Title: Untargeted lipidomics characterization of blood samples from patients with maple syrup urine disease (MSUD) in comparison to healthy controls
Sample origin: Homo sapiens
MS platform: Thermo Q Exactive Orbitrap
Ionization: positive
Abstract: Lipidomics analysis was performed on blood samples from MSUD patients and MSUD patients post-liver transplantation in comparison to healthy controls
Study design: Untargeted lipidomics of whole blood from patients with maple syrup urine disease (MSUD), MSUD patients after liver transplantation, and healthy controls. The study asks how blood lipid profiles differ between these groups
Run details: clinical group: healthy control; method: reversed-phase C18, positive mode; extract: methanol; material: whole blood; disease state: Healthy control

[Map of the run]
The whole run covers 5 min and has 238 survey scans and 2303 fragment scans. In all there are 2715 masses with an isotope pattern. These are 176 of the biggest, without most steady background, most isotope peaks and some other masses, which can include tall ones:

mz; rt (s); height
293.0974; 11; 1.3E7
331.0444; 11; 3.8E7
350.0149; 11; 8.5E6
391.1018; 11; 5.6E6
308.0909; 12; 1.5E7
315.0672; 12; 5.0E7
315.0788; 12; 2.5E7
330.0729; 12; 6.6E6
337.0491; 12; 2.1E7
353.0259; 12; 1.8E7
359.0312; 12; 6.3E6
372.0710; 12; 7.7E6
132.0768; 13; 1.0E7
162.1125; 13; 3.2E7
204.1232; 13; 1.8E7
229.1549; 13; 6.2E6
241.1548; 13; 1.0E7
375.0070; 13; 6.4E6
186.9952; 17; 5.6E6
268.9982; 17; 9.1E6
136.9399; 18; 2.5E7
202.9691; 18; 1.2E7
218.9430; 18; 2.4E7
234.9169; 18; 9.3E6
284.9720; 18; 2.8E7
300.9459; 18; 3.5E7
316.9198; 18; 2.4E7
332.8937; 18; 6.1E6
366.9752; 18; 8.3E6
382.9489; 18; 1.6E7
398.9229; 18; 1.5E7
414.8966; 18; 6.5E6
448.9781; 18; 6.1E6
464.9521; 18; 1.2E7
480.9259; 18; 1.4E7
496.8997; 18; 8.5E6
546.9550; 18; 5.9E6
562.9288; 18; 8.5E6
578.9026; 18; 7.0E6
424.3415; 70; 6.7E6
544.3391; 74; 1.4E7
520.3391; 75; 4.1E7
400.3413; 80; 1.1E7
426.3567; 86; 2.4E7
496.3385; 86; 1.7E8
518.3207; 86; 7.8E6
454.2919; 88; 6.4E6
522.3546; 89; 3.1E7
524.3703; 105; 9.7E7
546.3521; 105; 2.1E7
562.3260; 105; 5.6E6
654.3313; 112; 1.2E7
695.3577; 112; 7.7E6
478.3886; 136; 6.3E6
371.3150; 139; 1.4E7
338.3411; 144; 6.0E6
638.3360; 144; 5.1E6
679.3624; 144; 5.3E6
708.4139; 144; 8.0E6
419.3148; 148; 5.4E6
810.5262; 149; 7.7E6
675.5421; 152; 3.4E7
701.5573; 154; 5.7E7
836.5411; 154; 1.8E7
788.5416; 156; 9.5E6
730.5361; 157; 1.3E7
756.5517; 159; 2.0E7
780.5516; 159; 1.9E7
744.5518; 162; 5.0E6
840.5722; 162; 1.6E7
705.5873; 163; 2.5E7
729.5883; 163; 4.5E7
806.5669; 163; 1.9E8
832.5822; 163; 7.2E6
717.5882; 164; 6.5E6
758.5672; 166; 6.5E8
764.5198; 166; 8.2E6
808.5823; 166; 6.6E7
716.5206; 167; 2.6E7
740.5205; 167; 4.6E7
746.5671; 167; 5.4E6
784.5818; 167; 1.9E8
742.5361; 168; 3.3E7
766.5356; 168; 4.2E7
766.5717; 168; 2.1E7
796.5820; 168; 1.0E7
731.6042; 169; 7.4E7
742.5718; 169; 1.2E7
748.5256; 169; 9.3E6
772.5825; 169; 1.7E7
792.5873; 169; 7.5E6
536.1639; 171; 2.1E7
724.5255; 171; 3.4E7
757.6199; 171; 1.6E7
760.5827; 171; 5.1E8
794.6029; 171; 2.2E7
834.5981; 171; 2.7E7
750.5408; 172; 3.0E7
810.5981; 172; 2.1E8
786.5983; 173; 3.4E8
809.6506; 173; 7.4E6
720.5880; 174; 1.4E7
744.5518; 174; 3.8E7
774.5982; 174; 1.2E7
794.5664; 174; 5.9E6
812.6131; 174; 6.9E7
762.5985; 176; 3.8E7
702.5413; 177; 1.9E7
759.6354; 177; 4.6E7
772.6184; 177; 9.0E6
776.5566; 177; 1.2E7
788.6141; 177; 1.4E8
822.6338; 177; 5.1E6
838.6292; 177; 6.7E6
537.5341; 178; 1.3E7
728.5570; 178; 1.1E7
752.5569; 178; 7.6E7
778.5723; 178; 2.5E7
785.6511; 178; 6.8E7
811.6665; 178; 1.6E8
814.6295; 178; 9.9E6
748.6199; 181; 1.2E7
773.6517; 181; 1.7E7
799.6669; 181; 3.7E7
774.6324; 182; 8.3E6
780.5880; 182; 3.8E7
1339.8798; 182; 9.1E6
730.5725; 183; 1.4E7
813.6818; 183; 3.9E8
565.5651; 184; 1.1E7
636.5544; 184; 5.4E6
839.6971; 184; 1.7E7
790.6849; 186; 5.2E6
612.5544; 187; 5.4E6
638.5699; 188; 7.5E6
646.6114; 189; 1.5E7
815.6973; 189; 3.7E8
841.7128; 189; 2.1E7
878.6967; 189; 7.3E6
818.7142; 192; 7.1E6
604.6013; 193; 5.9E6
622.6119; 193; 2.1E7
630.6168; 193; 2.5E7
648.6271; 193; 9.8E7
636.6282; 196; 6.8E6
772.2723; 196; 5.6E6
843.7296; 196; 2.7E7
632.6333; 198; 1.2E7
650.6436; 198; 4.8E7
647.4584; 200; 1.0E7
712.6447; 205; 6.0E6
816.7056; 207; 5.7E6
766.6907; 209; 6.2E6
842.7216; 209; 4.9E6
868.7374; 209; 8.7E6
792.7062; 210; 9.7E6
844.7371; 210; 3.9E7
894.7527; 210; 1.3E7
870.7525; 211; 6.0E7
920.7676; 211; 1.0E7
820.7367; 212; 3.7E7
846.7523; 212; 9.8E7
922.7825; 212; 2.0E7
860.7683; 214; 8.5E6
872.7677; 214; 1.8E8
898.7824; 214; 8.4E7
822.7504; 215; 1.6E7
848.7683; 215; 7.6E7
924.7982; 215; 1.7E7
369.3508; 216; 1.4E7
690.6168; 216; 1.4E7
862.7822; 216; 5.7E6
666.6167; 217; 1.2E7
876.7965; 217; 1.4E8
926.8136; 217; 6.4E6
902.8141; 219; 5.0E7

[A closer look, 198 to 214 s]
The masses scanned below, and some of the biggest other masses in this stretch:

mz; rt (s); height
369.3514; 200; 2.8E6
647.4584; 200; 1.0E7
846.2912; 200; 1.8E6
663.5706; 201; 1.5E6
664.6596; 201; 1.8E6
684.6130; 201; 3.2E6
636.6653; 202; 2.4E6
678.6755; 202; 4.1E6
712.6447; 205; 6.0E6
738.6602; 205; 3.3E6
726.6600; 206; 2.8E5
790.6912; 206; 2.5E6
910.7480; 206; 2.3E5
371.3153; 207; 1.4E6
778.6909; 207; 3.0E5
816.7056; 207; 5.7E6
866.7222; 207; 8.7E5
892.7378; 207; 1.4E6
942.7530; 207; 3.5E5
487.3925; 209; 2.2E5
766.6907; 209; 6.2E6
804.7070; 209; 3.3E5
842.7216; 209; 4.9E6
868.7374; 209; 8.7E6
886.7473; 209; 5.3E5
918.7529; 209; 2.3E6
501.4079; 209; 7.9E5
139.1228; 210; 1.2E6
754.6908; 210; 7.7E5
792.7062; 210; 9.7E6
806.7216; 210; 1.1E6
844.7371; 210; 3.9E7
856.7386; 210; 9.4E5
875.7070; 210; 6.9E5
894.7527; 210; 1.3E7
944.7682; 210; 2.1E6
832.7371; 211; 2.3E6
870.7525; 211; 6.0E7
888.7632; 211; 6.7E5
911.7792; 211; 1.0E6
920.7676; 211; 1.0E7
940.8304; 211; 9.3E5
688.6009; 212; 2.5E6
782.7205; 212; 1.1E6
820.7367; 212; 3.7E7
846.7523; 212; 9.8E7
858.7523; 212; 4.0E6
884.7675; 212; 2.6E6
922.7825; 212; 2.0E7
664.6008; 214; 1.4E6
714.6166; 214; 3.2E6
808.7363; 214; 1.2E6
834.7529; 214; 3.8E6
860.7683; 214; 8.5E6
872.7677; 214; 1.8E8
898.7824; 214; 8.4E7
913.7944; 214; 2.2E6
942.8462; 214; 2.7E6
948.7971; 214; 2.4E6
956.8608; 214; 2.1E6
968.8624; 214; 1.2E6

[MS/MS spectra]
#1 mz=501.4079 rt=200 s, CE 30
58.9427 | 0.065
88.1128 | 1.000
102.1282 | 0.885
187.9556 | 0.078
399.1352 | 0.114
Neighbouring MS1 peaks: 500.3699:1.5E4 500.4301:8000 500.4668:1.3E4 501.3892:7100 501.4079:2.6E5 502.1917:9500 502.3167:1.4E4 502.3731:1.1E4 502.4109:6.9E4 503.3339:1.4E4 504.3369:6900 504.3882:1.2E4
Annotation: Tentative formulas, best first: C28H57N2O3S+, score 0.25.

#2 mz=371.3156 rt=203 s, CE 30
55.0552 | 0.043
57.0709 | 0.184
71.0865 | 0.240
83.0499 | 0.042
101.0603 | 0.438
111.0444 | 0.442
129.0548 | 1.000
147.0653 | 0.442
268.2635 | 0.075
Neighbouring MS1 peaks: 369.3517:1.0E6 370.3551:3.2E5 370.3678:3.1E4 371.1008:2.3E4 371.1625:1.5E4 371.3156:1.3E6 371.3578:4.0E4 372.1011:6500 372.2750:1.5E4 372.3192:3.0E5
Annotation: Neutral formula C22H42O4 ([M+H]+); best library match Di(2-ethylhexyl) adipate, SMILES CCCCC(CC)COC(=O)CCCCC(=O)OCC(CC)CCCC. Compound class: Fatty Acyls.
Peaks:
m/z 55.0552 C4H7+
m/z 57.0709 C4H9+ (*CCCC)
m/z 71.0865 C5H11+
m/z 83.0499 C5H7O+
m/z 101.0603 C5H9O2+
m/z 111.0444 C6H7O2+
m/z 129.0548 C6H9O3+
m/z 147.0653 C6H11O4+

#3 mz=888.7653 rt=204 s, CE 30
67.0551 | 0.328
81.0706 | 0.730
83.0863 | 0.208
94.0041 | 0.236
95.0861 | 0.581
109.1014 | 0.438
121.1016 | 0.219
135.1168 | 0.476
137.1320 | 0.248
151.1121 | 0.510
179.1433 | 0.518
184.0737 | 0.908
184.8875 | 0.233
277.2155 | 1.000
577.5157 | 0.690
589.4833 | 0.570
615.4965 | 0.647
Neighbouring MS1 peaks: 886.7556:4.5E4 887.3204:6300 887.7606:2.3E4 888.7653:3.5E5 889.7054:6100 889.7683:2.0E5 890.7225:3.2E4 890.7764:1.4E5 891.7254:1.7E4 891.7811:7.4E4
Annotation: No confident match or formula.

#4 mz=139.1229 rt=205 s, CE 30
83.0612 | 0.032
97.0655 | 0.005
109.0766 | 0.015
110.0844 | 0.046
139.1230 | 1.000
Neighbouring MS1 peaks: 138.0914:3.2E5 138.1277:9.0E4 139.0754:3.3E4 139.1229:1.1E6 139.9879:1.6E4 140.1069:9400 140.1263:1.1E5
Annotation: C8H15N2+; most likely C8H14N2 as [M+H]+. No structure assigned. Confidence 0.81.
Peaks:
m/z 83.0612 C4H7N2+
m/z 109.0766 C6H9N2+
m/z 139.1230 C8H15N2+ precursor

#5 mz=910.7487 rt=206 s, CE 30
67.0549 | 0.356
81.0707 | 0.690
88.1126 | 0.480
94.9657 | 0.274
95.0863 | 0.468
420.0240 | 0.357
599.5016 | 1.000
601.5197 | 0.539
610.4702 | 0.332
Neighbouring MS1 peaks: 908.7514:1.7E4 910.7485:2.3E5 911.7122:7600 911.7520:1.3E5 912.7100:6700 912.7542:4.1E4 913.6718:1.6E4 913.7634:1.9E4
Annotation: Ion formula probably C55H101NNaO7+. This ion alone may not settle the call. Confidence 0.52.
Peaks:
m/z 67.0549 C5H7+
m/z 81.0707 C6H9+
m/z 88.1126 C5H14N+
m/z 95.0863 C7H11+
m/z 599.5016 C37H68NaO4+

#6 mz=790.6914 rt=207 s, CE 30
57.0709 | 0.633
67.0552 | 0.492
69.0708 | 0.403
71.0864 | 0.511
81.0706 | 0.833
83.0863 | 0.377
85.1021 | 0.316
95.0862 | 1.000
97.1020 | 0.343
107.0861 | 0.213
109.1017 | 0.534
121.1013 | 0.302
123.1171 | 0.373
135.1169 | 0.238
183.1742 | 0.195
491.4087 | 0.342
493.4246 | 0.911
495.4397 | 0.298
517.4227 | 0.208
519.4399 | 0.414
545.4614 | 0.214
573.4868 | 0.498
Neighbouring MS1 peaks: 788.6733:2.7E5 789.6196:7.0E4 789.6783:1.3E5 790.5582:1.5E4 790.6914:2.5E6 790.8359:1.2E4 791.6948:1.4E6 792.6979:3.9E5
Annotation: triacylglycerol; TG 46:3; C49H88O6; [M+NH4]+.
Peaks:
m/z 57.0709 C4H9+
m/z 67.0552 C5H7+
m/z 69.0708 C5H9+
m/z 71.0864 C5H11+
m/z 81.0706 C6H9+
m/z 83.0863 C6H11+
m/z 85.1021 C6H13+
m/z 95.0862 C7H11+
m/z 97.1020 C7H13+
m/z 107.0861 C8H11+
m/z 109.1017 C8H13+
m/z 121.1013 C9H13+
m/z 123.1171 C9H15+
m/z 135.1169 C10H15+
m/z 183.1742 C12H23O+
m/z 545.4614 C35H61O4+

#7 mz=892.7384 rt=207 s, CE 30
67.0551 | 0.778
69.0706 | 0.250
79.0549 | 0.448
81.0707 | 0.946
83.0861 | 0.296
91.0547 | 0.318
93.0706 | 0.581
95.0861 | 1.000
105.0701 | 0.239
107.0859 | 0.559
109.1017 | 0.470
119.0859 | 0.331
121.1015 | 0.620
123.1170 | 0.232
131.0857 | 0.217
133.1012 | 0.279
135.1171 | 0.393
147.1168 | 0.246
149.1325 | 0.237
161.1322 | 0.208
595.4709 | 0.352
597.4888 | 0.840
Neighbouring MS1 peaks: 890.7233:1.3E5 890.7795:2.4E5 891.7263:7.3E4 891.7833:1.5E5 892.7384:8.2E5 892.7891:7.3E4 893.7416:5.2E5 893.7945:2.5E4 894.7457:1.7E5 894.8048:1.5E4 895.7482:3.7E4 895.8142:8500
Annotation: Composition C55H99NNaO6+; not identified further. This ion alone may not settle the call. Confidence 0.95.
Peaks:
m/z 67.0551 C5H7+
m/z 69.0706 C5H9+
m/z 79.0549 C6H7+
m/z 81.0707 C6H9+
m/z 83.0861 C6H11+
m/z 91.0547 C7H7+
m/z 93.0706 C7H9+
m/z 95.0861 C7H11+
m/z 105.0701 C8H9+
m/z 107.0859 C8H11+
m/z 109.1017 C8H13+
m/z 119.0859 C9H11+
m/z 121.1015 C9H13+
m/z 123.1170 C9H15+
m/z 131.0857 C10H11+
m/z 133.1012 C10H13+
m/z 135.1171 C10H15+
m/z 147.1168 C11H15+
m/z 149.1325 C11H17+
m/z 595.4709 C37H64NaO4+

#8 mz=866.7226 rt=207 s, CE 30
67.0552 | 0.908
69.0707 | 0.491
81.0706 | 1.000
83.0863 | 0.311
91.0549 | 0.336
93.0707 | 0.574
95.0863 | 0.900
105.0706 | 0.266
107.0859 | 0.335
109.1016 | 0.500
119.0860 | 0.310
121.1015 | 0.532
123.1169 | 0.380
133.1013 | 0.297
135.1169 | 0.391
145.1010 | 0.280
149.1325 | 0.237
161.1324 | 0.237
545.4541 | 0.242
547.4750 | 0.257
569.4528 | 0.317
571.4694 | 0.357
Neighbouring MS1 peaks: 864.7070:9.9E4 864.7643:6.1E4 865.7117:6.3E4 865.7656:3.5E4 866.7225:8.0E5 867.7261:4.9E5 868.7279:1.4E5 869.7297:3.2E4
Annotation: C55H96NO6+; most likely C55H92O6 as [M+NH4]+. No structure assigned. Confidence 0.95. Likely class: Glycerolipids.
Peaks:
m/z 67.0552 C5H7+
m/z 69.0707 C5H9+
m/z 81.0706 C6H9+
m/z 83.0863 C6H11+
m/z 91.0549 C7H7+
m/z 93.0707 C7H9+
m/z 95.0863 C7H11+
m/z 105.0706 C8H9+
m/z 107.0859 C8H11+
m/z 109.1016 C8H13+
m/z 119.0860 C9H11+
m/z 121.1015 C9H13+
m/z 123.1169 C9H15+
m/z 133.1013 C10H13+
m/z 135.1169 C10H15+
m/z 145.1010 C11H13+
m/z 149.1325 C11H17+
m/z 161.1324 C12H17+
m/z 547.4750 C35H63O4+

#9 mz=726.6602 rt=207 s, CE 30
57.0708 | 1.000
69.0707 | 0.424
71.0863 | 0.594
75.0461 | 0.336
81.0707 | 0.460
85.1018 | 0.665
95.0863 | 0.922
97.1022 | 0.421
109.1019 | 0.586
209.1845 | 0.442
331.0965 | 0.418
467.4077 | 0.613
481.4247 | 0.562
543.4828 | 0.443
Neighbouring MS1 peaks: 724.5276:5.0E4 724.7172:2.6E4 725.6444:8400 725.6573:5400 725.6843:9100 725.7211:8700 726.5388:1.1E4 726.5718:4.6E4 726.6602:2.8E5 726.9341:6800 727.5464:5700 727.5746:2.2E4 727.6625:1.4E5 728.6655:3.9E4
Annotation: Ion formula probably C44H88NO6+.
Peaks:
m/z 57.0708 C4H9+
m/z 69.0707 C5H9+
m/z 71.0863 C5H11+
m/z 81.0707 C6H9+
m/z 85.1018 C6H13+
m/z 95.0863 C7H11+
m/z 97.1022 C7H13+
m/z 109.1019 C8H13+

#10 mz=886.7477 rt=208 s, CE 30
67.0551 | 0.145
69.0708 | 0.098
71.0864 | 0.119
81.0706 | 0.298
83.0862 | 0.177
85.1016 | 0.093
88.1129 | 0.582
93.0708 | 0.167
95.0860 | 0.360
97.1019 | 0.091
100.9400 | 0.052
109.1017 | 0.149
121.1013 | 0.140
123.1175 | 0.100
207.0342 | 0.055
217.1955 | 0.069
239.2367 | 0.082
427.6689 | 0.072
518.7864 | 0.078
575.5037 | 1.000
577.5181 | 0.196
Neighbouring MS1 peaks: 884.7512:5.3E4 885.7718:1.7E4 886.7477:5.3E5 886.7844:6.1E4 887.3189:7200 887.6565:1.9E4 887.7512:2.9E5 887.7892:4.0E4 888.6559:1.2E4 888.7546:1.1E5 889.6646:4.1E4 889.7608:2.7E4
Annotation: Composition C55H100NO7+; not identified further. Confidence 0.97.
Peaks:
m/z 67.0551 C5H7+
m/z 69.0708 C5H9+
m/z 71.0864 C5H11+
m/z 81.0706 C6H9+
m/z 83.0862 C6H11+
m/z 85.1016 C6H13+
m/z 93.0708 C7H9+
m/z 95.0860 C7H11+
m/z 97.1019 C7H13+
m/z 109.1017 C8H13+
m/z 121.1013 C9H13+
m/z 123.1175 C9H15+
m/z 217.1955 C16H25+
m/z 575.5037 C37H67O4+

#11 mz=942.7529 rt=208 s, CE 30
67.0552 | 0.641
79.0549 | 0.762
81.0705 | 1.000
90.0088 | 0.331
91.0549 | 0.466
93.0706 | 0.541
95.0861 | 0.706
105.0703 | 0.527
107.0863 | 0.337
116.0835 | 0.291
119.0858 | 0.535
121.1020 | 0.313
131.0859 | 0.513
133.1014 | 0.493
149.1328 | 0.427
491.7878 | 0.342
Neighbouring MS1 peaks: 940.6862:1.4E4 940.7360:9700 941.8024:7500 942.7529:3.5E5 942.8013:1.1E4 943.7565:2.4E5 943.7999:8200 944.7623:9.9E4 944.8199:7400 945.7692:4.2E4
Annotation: Ion formula probably C61H100NO6+.
Peaks:
m/z 67.0552 C5H7+
m/z 79.0549 C6H7+
m/z 81.0705 C6H9+
m/z 91.0549 C7H7+
m/z 93.0706 C7H9+
m/z 95.0861 C7H11+
m/z 105.0703 C8H9+
m/z 107.0863 C8H11+
m/z 119.0858 C9H11+
m/z 121.1020 C9H13+
m/z 131.0859 C10H11+
m/z 133.1014 C10H13+
m/z 149.1328 C11H17+

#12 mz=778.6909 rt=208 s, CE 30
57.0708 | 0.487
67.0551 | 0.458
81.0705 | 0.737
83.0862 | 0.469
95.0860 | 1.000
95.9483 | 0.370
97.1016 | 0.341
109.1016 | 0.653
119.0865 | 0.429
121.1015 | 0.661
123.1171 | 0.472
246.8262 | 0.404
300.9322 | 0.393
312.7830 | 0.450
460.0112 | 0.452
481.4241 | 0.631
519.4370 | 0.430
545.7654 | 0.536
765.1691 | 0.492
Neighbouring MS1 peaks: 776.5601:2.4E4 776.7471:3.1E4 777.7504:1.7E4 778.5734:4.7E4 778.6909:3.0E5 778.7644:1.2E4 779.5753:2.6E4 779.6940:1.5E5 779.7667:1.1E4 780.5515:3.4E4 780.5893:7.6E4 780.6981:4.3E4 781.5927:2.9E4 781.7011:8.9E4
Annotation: Ion formula probably C48H92NO6+.
Peaks:
m/z 57.0708 C4H9+
m/z 67.0551 C5H7+
m/z 81.0705 C6H9+
m/z 83.0862 C6H11+
m/z 95.0860 C7H11+
m/z 97.1016 C7H13+
m/z 109.1016 C8H13+
m/z 119.0865 C9H11+
m/z 121.1015 C9H13+
m/z 123.1171 C9H15+

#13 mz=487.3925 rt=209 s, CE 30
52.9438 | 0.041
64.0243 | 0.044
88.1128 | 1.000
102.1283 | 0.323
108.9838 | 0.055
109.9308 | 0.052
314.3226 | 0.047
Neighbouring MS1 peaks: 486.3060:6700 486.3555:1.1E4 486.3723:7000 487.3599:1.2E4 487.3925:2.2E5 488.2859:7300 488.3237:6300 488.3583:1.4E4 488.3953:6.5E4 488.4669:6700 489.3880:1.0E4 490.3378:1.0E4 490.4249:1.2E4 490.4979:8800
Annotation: Tentative formulas, best first: C27H55N2O3S+, score 0.11.

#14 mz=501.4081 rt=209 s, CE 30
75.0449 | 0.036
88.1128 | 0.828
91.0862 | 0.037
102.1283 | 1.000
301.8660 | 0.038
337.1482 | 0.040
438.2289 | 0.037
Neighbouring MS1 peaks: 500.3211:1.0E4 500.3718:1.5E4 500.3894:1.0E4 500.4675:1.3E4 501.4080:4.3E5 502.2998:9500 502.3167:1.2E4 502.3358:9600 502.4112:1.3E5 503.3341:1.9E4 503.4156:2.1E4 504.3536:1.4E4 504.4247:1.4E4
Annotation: Tentative formulas, best first: C28H57N2O3S+, score 0.14.

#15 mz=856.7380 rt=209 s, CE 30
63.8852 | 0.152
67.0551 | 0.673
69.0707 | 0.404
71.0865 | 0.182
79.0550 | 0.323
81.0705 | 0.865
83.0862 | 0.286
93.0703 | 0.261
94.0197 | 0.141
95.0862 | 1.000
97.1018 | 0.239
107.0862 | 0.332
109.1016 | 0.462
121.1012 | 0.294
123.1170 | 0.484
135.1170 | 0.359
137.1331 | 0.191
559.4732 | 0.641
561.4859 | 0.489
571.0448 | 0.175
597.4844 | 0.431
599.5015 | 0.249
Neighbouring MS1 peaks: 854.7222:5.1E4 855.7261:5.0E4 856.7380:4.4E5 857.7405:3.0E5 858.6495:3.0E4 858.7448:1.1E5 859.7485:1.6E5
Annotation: triacylglycerol; TG 51:5; C54H94O6; [M+NH4]+.
Peaks:
m/z 67.0551 C5H7+
m/z 69.0707 C5H9+
m/z 71.0865 C5H11+
m/z 79.0550 C6H7+
m/z 81.0705 C6H9+
m/z 83.0862 C6H11+
m/z 93.0703 C7H9+
m/z 95.0862 C7H11+
m/z 97.1018 C7H13+
m/z 107.0862 C8H11+
m/z 109.1016 C8H13+
m/z 121.1012 C9H13+
m/z 123.1170 C9H15+
m/z 135.1170 C10H15+
m/z 137.1331 C10H17+
m/z 559.4732 C36H63O4+

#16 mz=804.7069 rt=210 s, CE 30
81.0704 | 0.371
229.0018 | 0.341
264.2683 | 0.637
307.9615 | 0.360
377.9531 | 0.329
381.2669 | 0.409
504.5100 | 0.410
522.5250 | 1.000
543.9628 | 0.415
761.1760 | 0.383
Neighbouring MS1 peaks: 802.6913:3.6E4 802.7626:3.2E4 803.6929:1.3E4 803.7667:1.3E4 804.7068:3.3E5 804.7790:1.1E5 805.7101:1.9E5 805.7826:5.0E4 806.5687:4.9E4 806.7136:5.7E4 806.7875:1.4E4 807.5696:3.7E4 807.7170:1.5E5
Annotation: Ion formula probably C50H94NO6+.

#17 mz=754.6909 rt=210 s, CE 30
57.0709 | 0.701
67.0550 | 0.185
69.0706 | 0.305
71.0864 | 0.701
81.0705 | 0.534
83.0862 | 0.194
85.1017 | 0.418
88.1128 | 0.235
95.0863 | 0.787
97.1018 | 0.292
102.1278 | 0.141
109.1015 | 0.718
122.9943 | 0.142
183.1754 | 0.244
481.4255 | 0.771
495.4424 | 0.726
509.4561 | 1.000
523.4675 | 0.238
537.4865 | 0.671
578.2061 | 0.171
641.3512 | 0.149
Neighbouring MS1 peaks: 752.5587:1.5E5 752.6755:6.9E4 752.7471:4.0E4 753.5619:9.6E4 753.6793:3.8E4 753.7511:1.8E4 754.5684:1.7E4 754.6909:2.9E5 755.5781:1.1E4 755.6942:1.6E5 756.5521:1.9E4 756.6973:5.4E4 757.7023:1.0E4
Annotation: Composition C46H92NO6+; not identified further. Confidence 0.99. Likely class: Glycerolipids.
Peaks:
m/z 57.0709 C4H9+
m/z 67.0550 C5H7+
m/z 69.0706 C5H9+
m/z 71.0864 C5H11+
m/z 81.0705 C6H9+
m/z 83.0862 C6H11+
m/z 85.1017 C6H13+
m/z 95.0863 C7H11+
m/z 97.1018 C7H13+
m/z 109.1015 C8H13+
m/z 183.1754 C12H23O+
m/z 481.4255 C30H57O4+
m/z 495.4424 C31H59O4+

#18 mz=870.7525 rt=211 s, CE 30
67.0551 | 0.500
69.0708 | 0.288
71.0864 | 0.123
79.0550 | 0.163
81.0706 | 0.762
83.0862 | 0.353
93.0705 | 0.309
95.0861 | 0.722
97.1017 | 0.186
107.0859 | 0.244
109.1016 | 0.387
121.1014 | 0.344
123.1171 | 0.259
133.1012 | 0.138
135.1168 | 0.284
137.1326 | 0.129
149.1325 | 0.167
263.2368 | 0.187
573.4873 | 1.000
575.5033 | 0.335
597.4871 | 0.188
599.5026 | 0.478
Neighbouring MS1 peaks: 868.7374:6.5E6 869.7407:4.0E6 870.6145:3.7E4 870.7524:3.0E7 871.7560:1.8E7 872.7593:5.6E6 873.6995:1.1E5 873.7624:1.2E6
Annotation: [M+NH4]+ of TG 52:5, C55H96O6 (rule-based lipid annotation).
Peaks:
m/z 67.0551 C5H7+
m/z 69.0708 C5H9+
m/z 71.0864 C5H11+
m/z 79.0550 C6H7+
m/z 81.0706 C6H9+
m/z 83.0862 C6H11+
m/z 93.0705 C7H9+
m/z 95.0861 C7H11+
m/z 97.1017 C7H13+
m/z 107.0859 C8H11+
m/z 109.1016 C8H13+
m/z 121.1014 C9H13+
m/z 123.1171 C9H15+
m/z 133.1012 C10H13+
m/z 135.1168 C10H15+
m/z 137.1326 C10H17+
m/z 149.1325 C11H17+
m/z 575.5033 C37H67O4+

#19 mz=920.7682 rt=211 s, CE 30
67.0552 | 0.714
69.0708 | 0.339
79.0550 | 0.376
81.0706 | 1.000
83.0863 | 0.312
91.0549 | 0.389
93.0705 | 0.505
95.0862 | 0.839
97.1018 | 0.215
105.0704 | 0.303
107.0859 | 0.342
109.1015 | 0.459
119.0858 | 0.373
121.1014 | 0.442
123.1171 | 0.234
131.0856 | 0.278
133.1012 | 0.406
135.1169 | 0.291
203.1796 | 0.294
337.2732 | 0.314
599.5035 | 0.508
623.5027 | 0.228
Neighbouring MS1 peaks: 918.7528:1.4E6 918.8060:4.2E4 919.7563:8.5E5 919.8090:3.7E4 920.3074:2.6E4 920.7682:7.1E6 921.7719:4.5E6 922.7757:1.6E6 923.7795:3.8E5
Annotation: Level 3: TG 56:8 | C59H98O6 | [M+NH4]+.
Peaks:
m/z 67.0552 C5H7+
m/z 69.0708 C5H9+
m/z 79.0550 C6H7+
m/z 81.0706 C6H9+
m/z 83.0863 C6H11+
m/z 91.0549 C7H7+
m/z 93.0705 C7H9+
m/z 95.0862 C7H11+
m/z 97.1018 C7H13+
m/z 105.0704 C8H9+
m/z 107.0859 C8H11+
m/z 109.1015 C8H13+
m/z 119.0858 C9H11+
m/z 121.1014 C9H13+
m/z 123.1171 C9H15+
m/z 131.0856 C10H11+
m/z 133.1012 C10H13+
m/z 135.1169 C10H15+
m/z 203.1796 C15H23+
m/z 599.5035 C39H67O4+

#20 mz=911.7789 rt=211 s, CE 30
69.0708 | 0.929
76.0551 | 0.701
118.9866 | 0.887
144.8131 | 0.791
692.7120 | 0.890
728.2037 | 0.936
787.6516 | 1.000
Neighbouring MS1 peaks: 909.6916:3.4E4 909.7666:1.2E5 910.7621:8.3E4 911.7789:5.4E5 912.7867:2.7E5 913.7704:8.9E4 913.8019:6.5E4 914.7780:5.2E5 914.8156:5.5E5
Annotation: Composition C57H103N2O6+; not identified further. This ion alone may not settle the call. Some main peaks are unassigned, so the spectrum may be mixed.

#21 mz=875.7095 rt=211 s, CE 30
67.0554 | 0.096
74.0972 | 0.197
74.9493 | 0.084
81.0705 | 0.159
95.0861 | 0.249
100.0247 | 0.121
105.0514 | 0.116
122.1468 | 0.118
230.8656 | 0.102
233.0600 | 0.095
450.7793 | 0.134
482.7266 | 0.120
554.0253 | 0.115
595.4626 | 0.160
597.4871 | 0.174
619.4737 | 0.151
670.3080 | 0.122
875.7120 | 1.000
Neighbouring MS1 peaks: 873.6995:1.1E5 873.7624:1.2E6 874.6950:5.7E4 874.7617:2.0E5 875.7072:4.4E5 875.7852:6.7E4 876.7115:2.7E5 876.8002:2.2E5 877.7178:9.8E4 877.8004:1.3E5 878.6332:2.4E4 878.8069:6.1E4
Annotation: Comes out with scan 18, and together they fit one molecule, C55H96O6, as [M+NH4]+ there and [M+Na]+ here. The ion is then C55H96NaO6+.

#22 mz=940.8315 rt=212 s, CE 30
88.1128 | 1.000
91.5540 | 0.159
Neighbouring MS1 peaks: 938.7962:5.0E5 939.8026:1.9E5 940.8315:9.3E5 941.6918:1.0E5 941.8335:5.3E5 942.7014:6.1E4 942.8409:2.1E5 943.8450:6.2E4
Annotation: Ion formula probably C60H110NO6+. Confidence 0.81. Likely class: Glycerolipids.

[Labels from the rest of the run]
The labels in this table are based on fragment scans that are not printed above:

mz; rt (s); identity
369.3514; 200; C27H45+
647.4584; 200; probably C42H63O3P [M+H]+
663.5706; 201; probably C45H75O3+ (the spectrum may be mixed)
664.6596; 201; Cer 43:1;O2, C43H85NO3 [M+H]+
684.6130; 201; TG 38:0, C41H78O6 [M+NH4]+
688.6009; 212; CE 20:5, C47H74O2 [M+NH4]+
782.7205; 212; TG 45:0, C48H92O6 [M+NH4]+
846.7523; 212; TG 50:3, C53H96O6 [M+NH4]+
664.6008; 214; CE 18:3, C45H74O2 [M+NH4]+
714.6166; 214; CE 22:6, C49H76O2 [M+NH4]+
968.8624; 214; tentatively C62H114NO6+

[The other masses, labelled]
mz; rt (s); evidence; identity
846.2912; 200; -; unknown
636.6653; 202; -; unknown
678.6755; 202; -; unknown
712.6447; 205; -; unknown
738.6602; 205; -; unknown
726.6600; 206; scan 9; tentatively C44H88NO6+
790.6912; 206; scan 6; TG 46:3, C49H88O6 [M+NH4]+
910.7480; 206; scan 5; tentatively C55H101NNaO7+
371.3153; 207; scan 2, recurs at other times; putatively Di(2-ethylhexyl) adipate, C22H42O4 [M+H]+, usually a lab contaminant (perhaps background, or a peak's tail)
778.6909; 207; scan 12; tentatively C48H92NO6+
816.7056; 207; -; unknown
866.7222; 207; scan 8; probably C55H92O6 [M+NH4]+
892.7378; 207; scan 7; probably C55H99NNaO6+
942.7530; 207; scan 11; tentatively C61H100NO6+
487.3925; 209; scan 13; unknown
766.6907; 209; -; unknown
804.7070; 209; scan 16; tentatively C50H94NO6+
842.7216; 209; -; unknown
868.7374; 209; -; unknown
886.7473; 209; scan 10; C55H100NO7+
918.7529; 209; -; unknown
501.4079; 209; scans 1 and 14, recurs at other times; unknown (perhaps background, or a peak's tail)
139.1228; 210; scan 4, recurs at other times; probably C8H14N2 [M+H]+ (perhaps background, or a peak's tail)
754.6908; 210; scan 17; C46H92NO6+
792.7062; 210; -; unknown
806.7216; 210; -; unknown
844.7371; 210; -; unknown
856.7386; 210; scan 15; TG 51:5, C54H94O6 [M+NH4]+
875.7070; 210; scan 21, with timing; probably [M+Na]+ of the molecule that gives 870.7525 (TG 52:5)
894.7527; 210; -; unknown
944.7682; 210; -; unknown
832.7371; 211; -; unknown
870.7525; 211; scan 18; TG 52:5, C55H96O6 [M+NH4]+
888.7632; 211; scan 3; unknown
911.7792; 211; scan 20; probably C57H103N2O6+ (the spectrum may be mixed)
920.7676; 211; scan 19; TG 56:8, C59H98O6 [M+NH4]+
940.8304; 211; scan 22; tentatively C60H110NO6+
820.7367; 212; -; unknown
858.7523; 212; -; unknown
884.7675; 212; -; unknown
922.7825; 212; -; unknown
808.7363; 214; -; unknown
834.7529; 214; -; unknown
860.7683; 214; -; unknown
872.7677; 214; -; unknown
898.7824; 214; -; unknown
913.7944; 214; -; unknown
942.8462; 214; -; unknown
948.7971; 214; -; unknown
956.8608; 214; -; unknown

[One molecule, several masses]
- At 211 s, 2 masses probably come from one molecule, TG 52:5 (C55H96O6): 870.7525 [M+NH4]+ and 875.7070 [M+Na]+.